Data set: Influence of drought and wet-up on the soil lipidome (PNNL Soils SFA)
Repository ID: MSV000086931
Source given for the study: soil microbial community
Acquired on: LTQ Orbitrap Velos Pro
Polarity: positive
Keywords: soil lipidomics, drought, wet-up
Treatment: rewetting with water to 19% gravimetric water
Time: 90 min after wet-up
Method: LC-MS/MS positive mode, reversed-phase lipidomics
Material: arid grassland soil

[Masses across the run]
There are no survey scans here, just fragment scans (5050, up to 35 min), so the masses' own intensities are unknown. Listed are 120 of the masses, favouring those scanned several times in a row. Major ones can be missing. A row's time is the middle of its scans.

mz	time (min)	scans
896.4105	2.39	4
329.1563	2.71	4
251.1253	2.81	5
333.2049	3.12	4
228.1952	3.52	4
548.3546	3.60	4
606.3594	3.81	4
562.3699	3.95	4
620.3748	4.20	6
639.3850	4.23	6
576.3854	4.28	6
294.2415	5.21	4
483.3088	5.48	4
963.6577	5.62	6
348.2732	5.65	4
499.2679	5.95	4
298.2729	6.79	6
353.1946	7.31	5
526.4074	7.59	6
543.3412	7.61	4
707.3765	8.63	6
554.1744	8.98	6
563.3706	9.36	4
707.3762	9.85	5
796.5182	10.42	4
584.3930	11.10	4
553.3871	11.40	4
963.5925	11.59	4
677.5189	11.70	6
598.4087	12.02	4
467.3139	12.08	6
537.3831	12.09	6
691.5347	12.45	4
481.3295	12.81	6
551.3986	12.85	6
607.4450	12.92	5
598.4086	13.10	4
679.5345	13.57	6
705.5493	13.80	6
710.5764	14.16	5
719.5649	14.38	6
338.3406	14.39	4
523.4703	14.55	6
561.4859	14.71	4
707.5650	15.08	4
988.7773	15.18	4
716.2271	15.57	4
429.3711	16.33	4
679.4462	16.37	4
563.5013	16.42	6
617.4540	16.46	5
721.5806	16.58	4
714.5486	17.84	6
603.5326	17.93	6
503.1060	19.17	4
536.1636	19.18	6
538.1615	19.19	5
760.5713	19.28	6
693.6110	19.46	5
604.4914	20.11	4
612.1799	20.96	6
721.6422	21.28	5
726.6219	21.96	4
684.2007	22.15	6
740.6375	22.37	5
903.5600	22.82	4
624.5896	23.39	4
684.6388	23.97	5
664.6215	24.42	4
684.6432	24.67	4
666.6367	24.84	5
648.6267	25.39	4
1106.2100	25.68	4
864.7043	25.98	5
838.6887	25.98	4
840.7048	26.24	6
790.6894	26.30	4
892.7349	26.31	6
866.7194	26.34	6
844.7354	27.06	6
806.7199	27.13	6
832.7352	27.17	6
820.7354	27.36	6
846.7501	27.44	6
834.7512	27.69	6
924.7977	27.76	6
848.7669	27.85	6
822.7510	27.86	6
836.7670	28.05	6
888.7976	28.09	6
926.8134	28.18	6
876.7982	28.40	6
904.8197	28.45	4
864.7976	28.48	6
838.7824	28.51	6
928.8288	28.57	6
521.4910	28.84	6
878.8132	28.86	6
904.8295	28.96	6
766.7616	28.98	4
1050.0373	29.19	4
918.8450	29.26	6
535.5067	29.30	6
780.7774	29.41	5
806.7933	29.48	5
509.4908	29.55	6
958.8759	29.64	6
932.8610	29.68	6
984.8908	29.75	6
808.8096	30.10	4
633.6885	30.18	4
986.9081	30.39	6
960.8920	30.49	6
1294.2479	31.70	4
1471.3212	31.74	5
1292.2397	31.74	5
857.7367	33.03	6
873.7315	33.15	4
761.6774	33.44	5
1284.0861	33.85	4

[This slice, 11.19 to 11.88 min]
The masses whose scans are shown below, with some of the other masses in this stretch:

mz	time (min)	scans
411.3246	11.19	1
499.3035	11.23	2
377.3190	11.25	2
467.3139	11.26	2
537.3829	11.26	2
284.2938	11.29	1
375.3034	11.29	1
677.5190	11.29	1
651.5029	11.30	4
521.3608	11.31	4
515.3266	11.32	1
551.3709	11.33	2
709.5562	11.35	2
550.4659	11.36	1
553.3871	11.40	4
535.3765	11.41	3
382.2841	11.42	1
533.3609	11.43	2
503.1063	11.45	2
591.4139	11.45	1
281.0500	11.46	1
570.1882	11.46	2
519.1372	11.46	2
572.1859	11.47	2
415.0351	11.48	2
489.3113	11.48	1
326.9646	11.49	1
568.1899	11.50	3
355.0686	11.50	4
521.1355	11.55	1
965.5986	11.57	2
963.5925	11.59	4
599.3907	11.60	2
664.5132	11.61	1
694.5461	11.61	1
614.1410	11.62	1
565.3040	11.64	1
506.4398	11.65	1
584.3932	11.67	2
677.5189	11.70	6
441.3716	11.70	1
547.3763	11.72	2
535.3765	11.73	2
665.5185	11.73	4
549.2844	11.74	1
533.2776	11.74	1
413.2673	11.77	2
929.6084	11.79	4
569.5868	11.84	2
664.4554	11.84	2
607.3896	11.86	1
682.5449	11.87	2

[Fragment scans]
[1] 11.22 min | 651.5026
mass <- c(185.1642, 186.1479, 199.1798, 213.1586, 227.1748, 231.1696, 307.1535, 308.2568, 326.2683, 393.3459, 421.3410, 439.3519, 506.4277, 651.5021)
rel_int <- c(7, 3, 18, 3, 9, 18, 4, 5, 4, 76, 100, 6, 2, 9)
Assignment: Ion formula probably C36H67N4O6+.
Peaks:
- m/z 185.1642 C10H21N2O+
- m/z 199.1798 C11H23N2O+
- m/z 227.1748 C12H23N2O2+
- m/z 231.1696 C11H23N2O3+
- m/z 308.2568 C19H34NO2+
- m/z 393.3459 C24H45N2O2+
- m/z 421.3410 C25H45N2O3+
- m/z 439.3519 C25H47N2O4+
- m/z 651.5021 precursor

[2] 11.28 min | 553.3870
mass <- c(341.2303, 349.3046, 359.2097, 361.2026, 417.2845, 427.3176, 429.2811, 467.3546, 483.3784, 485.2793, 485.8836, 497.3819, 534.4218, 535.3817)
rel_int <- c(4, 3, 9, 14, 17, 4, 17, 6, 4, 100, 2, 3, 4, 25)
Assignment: Composition C35H53O5+; not identified further. A better scan would help confirm this. Much of the strong signal is not assigned to this ion.

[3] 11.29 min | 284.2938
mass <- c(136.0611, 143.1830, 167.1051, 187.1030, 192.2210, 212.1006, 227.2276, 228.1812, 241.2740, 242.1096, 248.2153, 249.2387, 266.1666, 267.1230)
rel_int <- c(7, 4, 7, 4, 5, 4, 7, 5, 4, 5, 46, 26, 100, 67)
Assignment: Ion formula probably C18H38NO+. Much of the strong signal is not assigned to this ion.

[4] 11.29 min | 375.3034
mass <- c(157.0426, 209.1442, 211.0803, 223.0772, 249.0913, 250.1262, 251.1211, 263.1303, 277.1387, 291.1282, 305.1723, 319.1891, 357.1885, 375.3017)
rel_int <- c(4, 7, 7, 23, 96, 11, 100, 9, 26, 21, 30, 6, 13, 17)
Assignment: Composition C28H39+; not identified further. A better scan would help confirm this. Much of the strong signal is not assigned to this ion.

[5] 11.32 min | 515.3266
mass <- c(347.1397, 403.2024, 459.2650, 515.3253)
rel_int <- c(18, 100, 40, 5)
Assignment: Likely formula C31H47O4P ([M+H]+, ion C31H48O4P+).
Peaks:
- m/z 347.1397 C19H24O4P+
- m/z 403.2024 C23H32O4P+
- m/z 459.2650 C27H40O4P+
- m/z 515.3253 precursor

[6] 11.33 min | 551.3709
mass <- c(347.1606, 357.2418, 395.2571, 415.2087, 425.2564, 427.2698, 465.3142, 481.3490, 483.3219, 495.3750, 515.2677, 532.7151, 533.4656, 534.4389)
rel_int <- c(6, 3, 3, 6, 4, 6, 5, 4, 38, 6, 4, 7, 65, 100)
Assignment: Composition C35H51O5+; not identified further. A better scan would help confirm this. Much of the strong signal is not assigned to this ion.

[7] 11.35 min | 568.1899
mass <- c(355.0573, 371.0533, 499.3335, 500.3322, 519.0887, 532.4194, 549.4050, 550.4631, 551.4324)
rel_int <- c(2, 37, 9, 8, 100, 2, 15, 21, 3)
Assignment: Reads as siloxane background ion. A better scan would help confirm this.

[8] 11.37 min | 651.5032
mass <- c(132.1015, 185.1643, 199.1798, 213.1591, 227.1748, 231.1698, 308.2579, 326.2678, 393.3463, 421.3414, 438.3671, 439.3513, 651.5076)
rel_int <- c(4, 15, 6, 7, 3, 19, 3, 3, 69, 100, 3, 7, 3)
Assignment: Ion formula probably C36H67N4O6+.
Peaks:
- m/z 185.1643 C10H21N2O+
- m/z 199.1798 C11H23N2O+
- m/z 213.1591 C11H21N2O2+
- m/z 231.1698 C11H23N2O3+
- m/z 393.3463 C24H45N2O2+
- m/z 421.3414 C25H45N2O3+
- m/z 439.3513 C25H47N2O4+
- m/z 651.5076 precursor

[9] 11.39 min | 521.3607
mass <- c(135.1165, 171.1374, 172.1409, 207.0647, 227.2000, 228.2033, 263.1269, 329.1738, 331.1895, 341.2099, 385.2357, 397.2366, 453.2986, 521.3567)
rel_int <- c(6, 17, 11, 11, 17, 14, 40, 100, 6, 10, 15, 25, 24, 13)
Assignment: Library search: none. Ranked ion formulas (unconfirmed): C34H49O4+ 0.86; C26H53N2O6S+ 0.11. If C34H49O4+: assigned ions: 453.2986 C29H41O4+, 397.2366 C25H33O4+, 385.2357 C24H33O4+, 341.2099 C22H29O3+, 331.1895 C20H27O4+, 329.1738 C20H25O4+, 263.1269 C15H19O4+, 227.2000 C14H27O2+, 207.0647 C11H11O4+, 171.1374 C10H19O2+, 135.1165 C10H15+. Precursor loses C5H8 to 453.2986.

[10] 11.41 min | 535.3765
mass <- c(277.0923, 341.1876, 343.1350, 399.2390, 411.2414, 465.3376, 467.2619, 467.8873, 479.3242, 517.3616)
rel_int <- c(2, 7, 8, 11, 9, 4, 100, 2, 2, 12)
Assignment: Ion formula probably C35H51O4+. A better scan would help confirm this. Much of the strong signal is not assigned to this ion.

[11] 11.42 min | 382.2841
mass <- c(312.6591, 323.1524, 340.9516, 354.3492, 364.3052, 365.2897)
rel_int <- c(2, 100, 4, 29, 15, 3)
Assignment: Ion formula probably C24H36N3O+. A better scan would help confirm this. Much of the strong signal is not assigned to this ion.

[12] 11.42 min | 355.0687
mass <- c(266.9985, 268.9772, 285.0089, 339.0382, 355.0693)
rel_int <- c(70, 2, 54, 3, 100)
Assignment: Reads as siloxane background ion.

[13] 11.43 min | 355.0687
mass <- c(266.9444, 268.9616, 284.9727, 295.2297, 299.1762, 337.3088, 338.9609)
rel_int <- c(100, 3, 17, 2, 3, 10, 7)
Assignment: Reads as siloxane background ion. A better scan would help confirm this.

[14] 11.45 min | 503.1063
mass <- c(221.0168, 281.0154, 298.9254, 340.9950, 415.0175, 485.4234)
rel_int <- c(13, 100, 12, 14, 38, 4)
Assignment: Reads as siloxane background ion. A better scan would help confirm this.

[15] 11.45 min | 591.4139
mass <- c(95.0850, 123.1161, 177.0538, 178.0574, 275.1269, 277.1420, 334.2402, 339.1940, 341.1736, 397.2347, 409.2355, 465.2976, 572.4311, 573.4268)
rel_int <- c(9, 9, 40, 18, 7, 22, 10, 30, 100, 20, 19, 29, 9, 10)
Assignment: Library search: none. Ranked ion formulas (unconfirmed): C37H55N2O4+ 0.30. Low-mass fragments fit 123.1161 C9H15+, 95.0850 C7H11+.

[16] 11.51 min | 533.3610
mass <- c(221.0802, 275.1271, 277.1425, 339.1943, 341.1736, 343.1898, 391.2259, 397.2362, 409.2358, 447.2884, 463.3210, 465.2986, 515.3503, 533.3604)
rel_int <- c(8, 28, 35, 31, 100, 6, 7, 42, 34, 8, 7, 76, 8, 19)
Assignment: Ion formula probably C35H49O4+.
Peaks:
- m/z 221.0802 C12H13O4+
- m/z 275.1271 C16H19O4+
- m/z 277.1425 C16H21O4+
- m/z 339.1943 C22H27O3+
- m/z 341.1736 C21H25O4+
- m/z 343.1898 C21H27O4+
- m/z 391.2259 C26H31O3+
- m/z 397.2362 C25H33O4+
- m/z 409.2358 C26H33O4+
- m/z 447.2884 C30H39O3+
- m/z 463.3210 C31H43O3+
- m/z 465.2986 C30H41O4+
- m/z 515.3503 C35H47O3+
- m/z 533.3604 precursor

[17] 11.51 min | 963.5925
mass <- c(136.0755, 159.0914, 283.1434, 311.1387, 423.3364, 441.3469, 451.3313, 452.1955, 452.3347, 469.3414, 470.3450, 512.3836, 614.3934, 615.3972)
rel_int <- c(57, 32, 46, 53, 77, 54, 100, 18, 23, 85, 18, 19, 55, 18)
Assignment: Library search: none. Formula: undetermined. Low-mass fragments fit 159.0914 C10H11N2+, 136.0755 C8H10NO+. Often a marker: 159.0914 (tryptophan immonium), 136.0755 (tyrosine immonium); isomers are possible.

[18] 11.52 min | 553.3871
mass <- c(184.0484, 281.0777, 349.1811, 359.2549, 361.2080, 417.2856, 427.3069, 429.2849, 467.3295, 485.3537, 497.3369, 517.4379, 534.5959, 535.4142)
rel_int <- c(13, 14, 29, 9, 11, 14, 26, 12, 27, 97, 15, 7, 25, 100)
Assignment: Composition C35H53O5+; not identified further. A better scan would help confirm this. Much of the strong signal is not assigned to this ion.

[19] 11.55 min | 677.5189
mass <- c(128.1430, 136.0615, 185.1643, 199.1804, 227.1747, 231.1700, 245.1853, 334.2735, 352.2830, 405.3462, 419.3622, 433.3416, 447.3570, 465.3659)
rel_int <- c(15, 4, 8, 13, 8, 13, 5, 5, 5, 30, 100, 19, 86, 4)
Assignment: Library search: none. Ranked ion formulas (unconfirmed): C36H74N2O7P+ 0.19; C38H69N4O6+ 0.14. Low-mass fragments fit 128.1430 C8H18N+.

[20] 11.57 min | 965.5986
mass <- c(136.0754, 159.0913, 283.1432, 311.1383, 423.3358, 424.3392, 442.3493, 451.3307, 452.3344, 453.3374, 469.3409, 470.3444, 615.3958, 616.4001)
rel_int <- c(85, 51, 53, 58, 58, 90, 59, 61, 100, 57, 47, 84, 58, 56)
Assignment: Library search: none. Formula: undetermined. Low-mass fragments fit 159.0913 C10H11N2+, 136.0754 C8H10NO+. Often a marker: 159.0913 (tryptophan immonium), 136.0754 (tyrosine immonium); isomers are possible.

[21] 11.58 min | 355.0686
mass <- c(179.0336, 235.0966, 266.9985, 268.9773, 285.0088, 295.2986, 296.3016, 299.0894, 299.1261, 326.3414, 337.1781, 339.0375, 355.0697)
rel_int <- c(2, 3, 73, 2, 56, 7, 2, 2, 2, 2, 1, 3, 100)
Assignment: Reads as siloxane background ion.

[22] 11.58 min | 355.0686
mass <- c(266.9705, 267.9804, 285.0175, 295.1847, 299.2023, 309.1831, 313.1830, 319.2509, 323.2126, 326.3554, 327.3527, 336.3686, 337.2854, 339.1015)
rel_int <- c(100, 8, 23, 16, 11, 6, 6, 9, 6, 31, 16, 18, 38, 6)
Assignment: Reads as inorganic or metal-containing ion. A better scan would help confirm this.

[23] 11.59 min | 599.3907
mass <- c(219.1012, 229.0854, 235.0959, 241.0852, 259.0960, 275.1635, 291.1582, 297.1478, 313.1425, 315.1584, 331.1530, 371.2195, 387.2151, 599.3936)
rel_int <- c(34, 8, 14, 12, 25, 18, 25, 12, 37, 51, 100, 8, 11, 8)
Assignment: Ion formula probably C36H55O7+. This ion alone may not settle the call.
Peaks:
- m/z 219.1012 C13H15O3+
- m/z 229.0854 C14H13O3+
- m/z 235.0959 C13H15O4+
- m/z 241.0852 C15H13O3+
- m/z 259.0960 C15H15O4+
- m/z 275.1635 C17H23O3+
- m/z 291.1582 C17H23O4+
- m/z 297.1478 C19H21O3+
- m/z 313.1425 C19H21O4+
- m/z 315.1584 C19H23O4+
- m/z 331.1530 C19H23O5+
- m/z 371.2195 C23H31O4+
- m/z 387.2151 C23H31O5+
- m/z 599.3936 precursor

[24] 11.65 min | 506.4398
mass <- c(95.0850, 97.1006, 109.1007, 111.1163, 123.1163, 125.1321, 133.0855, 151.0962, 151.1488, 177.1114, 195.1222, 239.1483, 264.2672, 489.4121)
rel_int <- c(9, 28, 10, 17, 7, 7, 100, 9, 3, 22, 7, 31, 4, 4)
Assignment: [M+NH4]+ of C28H56O6; a weak lead is CCCCCCCCC=CCCCCCCCCOCCOCCOCCOCCOCCO or something close to it. Likely class: Organooxygen compounds.
Peaks:
- m/z 95.0850 C7H11+
- m/z 97.1006 C7H13+
- m/z 109.1007 C8H13+
- m/z 111.1163 C8H15+
- m/z 123.1163 C9H15+
- m/z 125.1321 C9H17+
- m/z 151.0962 C6H15O4+
- m/z 195.1222 C8H19O5+
- m/z 239.1483 C10H23O6+
- m/z 264.2672 C18H34N+
- m/z 489.4121 C28H57O6+

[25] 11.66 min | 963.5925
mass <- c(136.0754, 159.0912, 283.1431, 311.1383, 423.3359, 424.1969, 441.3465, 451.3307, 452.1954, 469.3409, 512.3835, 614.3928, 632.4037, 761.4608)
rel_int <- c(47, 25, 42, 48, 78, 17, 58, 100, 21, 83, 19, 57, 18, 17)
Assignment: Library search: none. Formula: undetermined. Low-mass fragments fit 159.0912 C10H11N2+, 136.0754 C8H10NO+. Often a marker: 159.0912 (tryptophan immonium), 136.0754 (tyrosine immonium); isomers are possible.

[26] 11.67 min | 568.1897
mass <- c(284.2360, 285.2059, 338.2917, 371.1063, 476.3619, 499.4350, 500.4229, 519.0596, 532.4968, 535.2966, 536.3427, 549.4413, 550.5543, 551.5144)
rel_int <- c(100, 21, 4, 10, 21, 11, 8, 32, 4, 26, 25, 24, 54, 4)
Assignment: Reads as siloxane background ion. A better scan would help confirm this.

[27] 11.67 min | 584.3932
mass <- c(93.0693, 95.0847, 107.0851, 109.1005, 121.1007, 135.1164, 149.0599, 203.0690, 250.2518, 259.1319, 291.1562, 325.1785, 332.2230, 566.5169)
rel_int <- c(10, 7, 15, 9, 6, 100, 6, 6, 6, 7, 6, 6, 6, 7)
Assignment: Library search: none. Formula: undetermined. Low-mass fragments fit 135.1164 C10H15+, 121.1007 C9H13+, 109.1005 C8H13+, 107.0851 C8H11+, 95.0847 C7H11+, 93.0693 C7H9+.

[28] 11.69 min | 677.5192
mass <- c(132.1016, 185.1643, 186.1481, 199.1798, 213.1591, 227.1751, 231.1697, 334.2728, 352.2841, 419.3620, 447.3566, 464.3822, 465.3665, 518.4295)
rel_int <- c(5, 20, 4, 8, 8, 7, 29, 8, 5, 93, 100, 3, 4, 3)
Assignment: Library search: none. Ranked ion formulas (unconfirmed): C36H74N2O7P+ 0.24; C38H69N4O6+ 0.12. Low-mass fragments fit 132.1016 C6H14NO2+.

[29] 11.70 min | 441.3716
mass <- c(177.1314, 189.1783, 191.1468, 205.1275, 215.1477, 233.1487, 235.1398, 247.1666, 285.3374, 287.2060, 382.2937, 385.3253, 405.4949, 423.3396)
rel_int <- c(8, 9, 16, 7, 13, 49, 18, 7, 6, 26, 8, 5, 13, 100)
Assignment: Ion formula probably C30H49O2+. A better scan would help confirm this. Much of the strong signal is not assigned to this ion.

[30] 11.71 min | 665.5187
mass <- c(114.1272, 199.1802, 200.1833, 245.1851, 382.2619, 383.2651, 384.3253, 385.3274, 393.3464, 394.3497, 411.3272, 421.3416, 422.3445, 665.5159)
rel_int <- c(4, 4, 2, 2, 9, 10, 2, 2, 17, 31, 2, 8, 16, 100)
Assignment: Likely formula C37H68N4O6 ([M+H]+, ion C37H69N4O6+). Likely class: Peptidomimetics. A better scan would help confirm this.
Peaks:
- m/z 114.1272 C7H16N+
- m/z 199.1802 C11H23N2O+
- m/z 245.1851 C12H25N2O3+
- m/z 384.3253 C26H42NO+
- m/z 393.3464 C24H45N2O2+
- m/z 421.3416 C25H45N2O3+
- m/z 665.5159 precursor

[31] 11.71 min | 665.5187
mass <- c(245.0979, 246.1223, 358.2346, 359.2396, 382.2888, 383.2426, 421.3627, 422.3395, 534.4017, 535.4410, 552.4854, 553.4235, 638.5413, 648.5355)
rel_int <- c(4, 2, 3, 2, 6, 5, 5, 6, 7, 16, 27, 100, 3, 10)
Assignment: Likely formula C37H68N4O6 ([M+H]+, ion C37H69N4O6+). Likely class: Peptidomimetics. A better scan would help confirm this.
Peaks:
- m/z 382.2888 C17H40N3O6+
- m/z 383.2426 C21H35O6+
- m/z 421.3627 C22H49N2O5+
- m/z 534.4017 C34H52N3O2+
- m/z 535.4410 C27H59N4O6+
- m/z 552.4854 C36H62N3O+

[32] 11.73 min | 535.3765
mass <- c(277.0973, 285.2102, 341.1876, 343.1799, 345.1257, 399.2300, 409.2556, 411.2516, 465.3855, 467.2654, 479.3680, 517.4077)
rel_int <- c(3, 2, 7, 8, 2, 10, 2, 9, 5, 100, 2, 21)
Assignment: Ion formula probably C35H51O4+. A better scan would help confirm this. Much of the strong signal is not assigned to this ion.

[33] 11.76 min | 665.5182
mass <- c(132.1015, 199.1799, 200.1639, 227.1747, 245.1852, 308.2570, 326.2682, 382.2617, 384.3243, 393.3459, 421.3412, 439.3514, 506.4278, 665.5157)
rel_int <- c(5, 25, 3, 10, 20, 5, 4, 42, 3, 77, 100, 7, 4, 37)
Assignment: Likely formula C37H68N4O6 ([M+H]+, ion C37H69N4O6+). Likely class: Peptidomimetics.
Peaks:
- m/z 132.1015 C6H14NO2+
- m/z 199.1799 C11H23N2O+
- m/z 227.1747 C12H23N2O2+
- m/z 245.1852 C12H25N2O3+
- m/z 308.2570 C19H34NO2+
- m/z 393.3459 C24H45N2O2+
- m/z 421.3412 C25H45N2O3+
- m/z 439.3514 C25H47N2O4+
- m/z 665.5157 precursor

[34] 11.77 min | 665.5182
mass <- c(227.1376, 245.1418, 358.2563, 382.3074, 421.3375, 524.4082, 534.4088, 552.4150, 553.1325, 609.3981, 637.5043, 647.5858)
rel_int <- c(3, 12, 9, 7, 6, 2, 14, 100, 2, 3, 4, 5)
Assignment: Likely formula C37H68N4O6 ([M+H]+, ion C37H69N4O6+). Likely class: Peptidomimetics. A better scan would help confirm this.
Peaks:
- m/z 421.3375 C20H45N4O5+
- m/z 552.4150 C34H54N3O3+

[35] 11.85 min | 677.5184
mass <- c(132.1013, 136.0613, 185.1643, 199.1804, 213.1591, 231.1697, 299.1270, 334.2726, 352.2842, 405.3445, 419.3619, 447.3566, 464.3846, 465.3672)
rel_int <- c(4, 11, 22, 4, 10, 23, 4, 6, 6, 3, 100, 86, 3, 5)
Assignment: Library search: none. Ranked ion formulas (unconfirmed): C38H69N4O6+ 0.14. Low-mass fragments fit 136.0613 C5H6N5+.

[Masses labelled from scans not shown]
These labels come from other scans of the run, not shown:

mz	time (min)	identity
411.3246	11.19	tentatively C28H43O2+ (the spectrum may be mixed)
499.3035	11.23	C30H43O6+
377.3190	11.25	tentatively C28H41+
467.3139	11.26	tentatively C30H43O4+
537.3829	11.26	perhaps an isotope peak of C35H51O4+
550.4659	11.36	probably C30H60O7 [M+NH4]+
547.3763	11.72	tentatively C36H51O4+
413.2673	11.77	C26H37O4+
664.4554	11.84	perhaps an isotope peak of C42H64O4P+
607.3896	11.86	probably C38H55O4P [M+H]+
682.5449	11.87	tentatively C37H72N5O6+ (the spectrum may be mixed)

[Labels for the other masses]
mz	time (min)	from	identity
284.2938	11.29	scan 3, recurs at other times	tentatively C18H38NO+ (the spectrum may be mixed) (perhaps background, or a peak's tail)
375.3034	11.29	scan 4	probably C28H39+ (the spectrum may be mixed)
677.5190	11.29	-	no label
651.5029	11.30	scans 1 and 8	tentatively C36H67N4O6+
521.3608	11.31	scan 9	no label
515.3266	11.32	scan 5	probably C31H47O4P [M+H]+
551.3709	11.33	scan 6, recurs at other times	probably C35H51O5+ (the spectrum may be mixed) (perhaps background, or a peak's tail)
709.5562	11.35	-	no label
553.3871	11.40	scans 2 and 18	probably C35H53O5+ (the spectrum may be mixed)
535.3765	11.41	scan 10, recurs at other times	tentatively C35H51O4+ (the spectrum may be mixed) (perhaps background, or a peak's tail)
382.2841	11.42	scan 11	tentatively C24H36N3O+ (the spectrum may be mixed)
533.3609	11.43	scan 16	tentatively C35H49O4+
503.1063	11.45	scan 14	probably a siloxane background ion
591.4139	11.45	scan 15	no label
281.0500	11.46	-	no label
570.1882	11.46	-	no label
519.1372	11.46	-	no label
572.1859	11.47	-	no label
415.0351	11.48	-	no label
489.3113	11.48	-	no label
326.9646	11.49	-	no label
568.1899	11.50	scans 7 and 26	probably a siloxane background ion
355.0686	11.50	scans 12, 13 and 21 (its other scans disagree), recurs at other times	probably a siloxane background ion (perhaps background, or a peak's tail)
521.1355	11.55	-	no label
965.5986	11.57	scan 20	no label
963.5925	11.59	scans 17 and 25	no label
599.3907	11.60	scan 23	tentatively C36H55O7+
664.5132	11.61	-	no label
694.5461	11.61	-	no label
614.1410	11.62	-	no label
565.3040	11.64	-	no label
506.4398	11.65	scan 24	tentatively CCCCCCCCC=CCCCCCCCCOCCOCCOCCOCCOCCO or an isomer, C28H56O6 [M+NH4]+, usually a lab contaminant
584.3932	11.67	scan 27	no label
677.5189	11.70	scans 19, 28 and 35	no label
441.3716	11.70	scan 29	tentatively C30H49O2+ (the spectrum may be mixed)
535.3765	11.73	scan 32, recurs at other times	tentatively C35H51O4+ (the spectrum may be mixed) (perhaps background, or a peak's tail)
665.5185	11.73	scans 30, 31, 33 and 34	probably C37H68N4O6 [M+H]+
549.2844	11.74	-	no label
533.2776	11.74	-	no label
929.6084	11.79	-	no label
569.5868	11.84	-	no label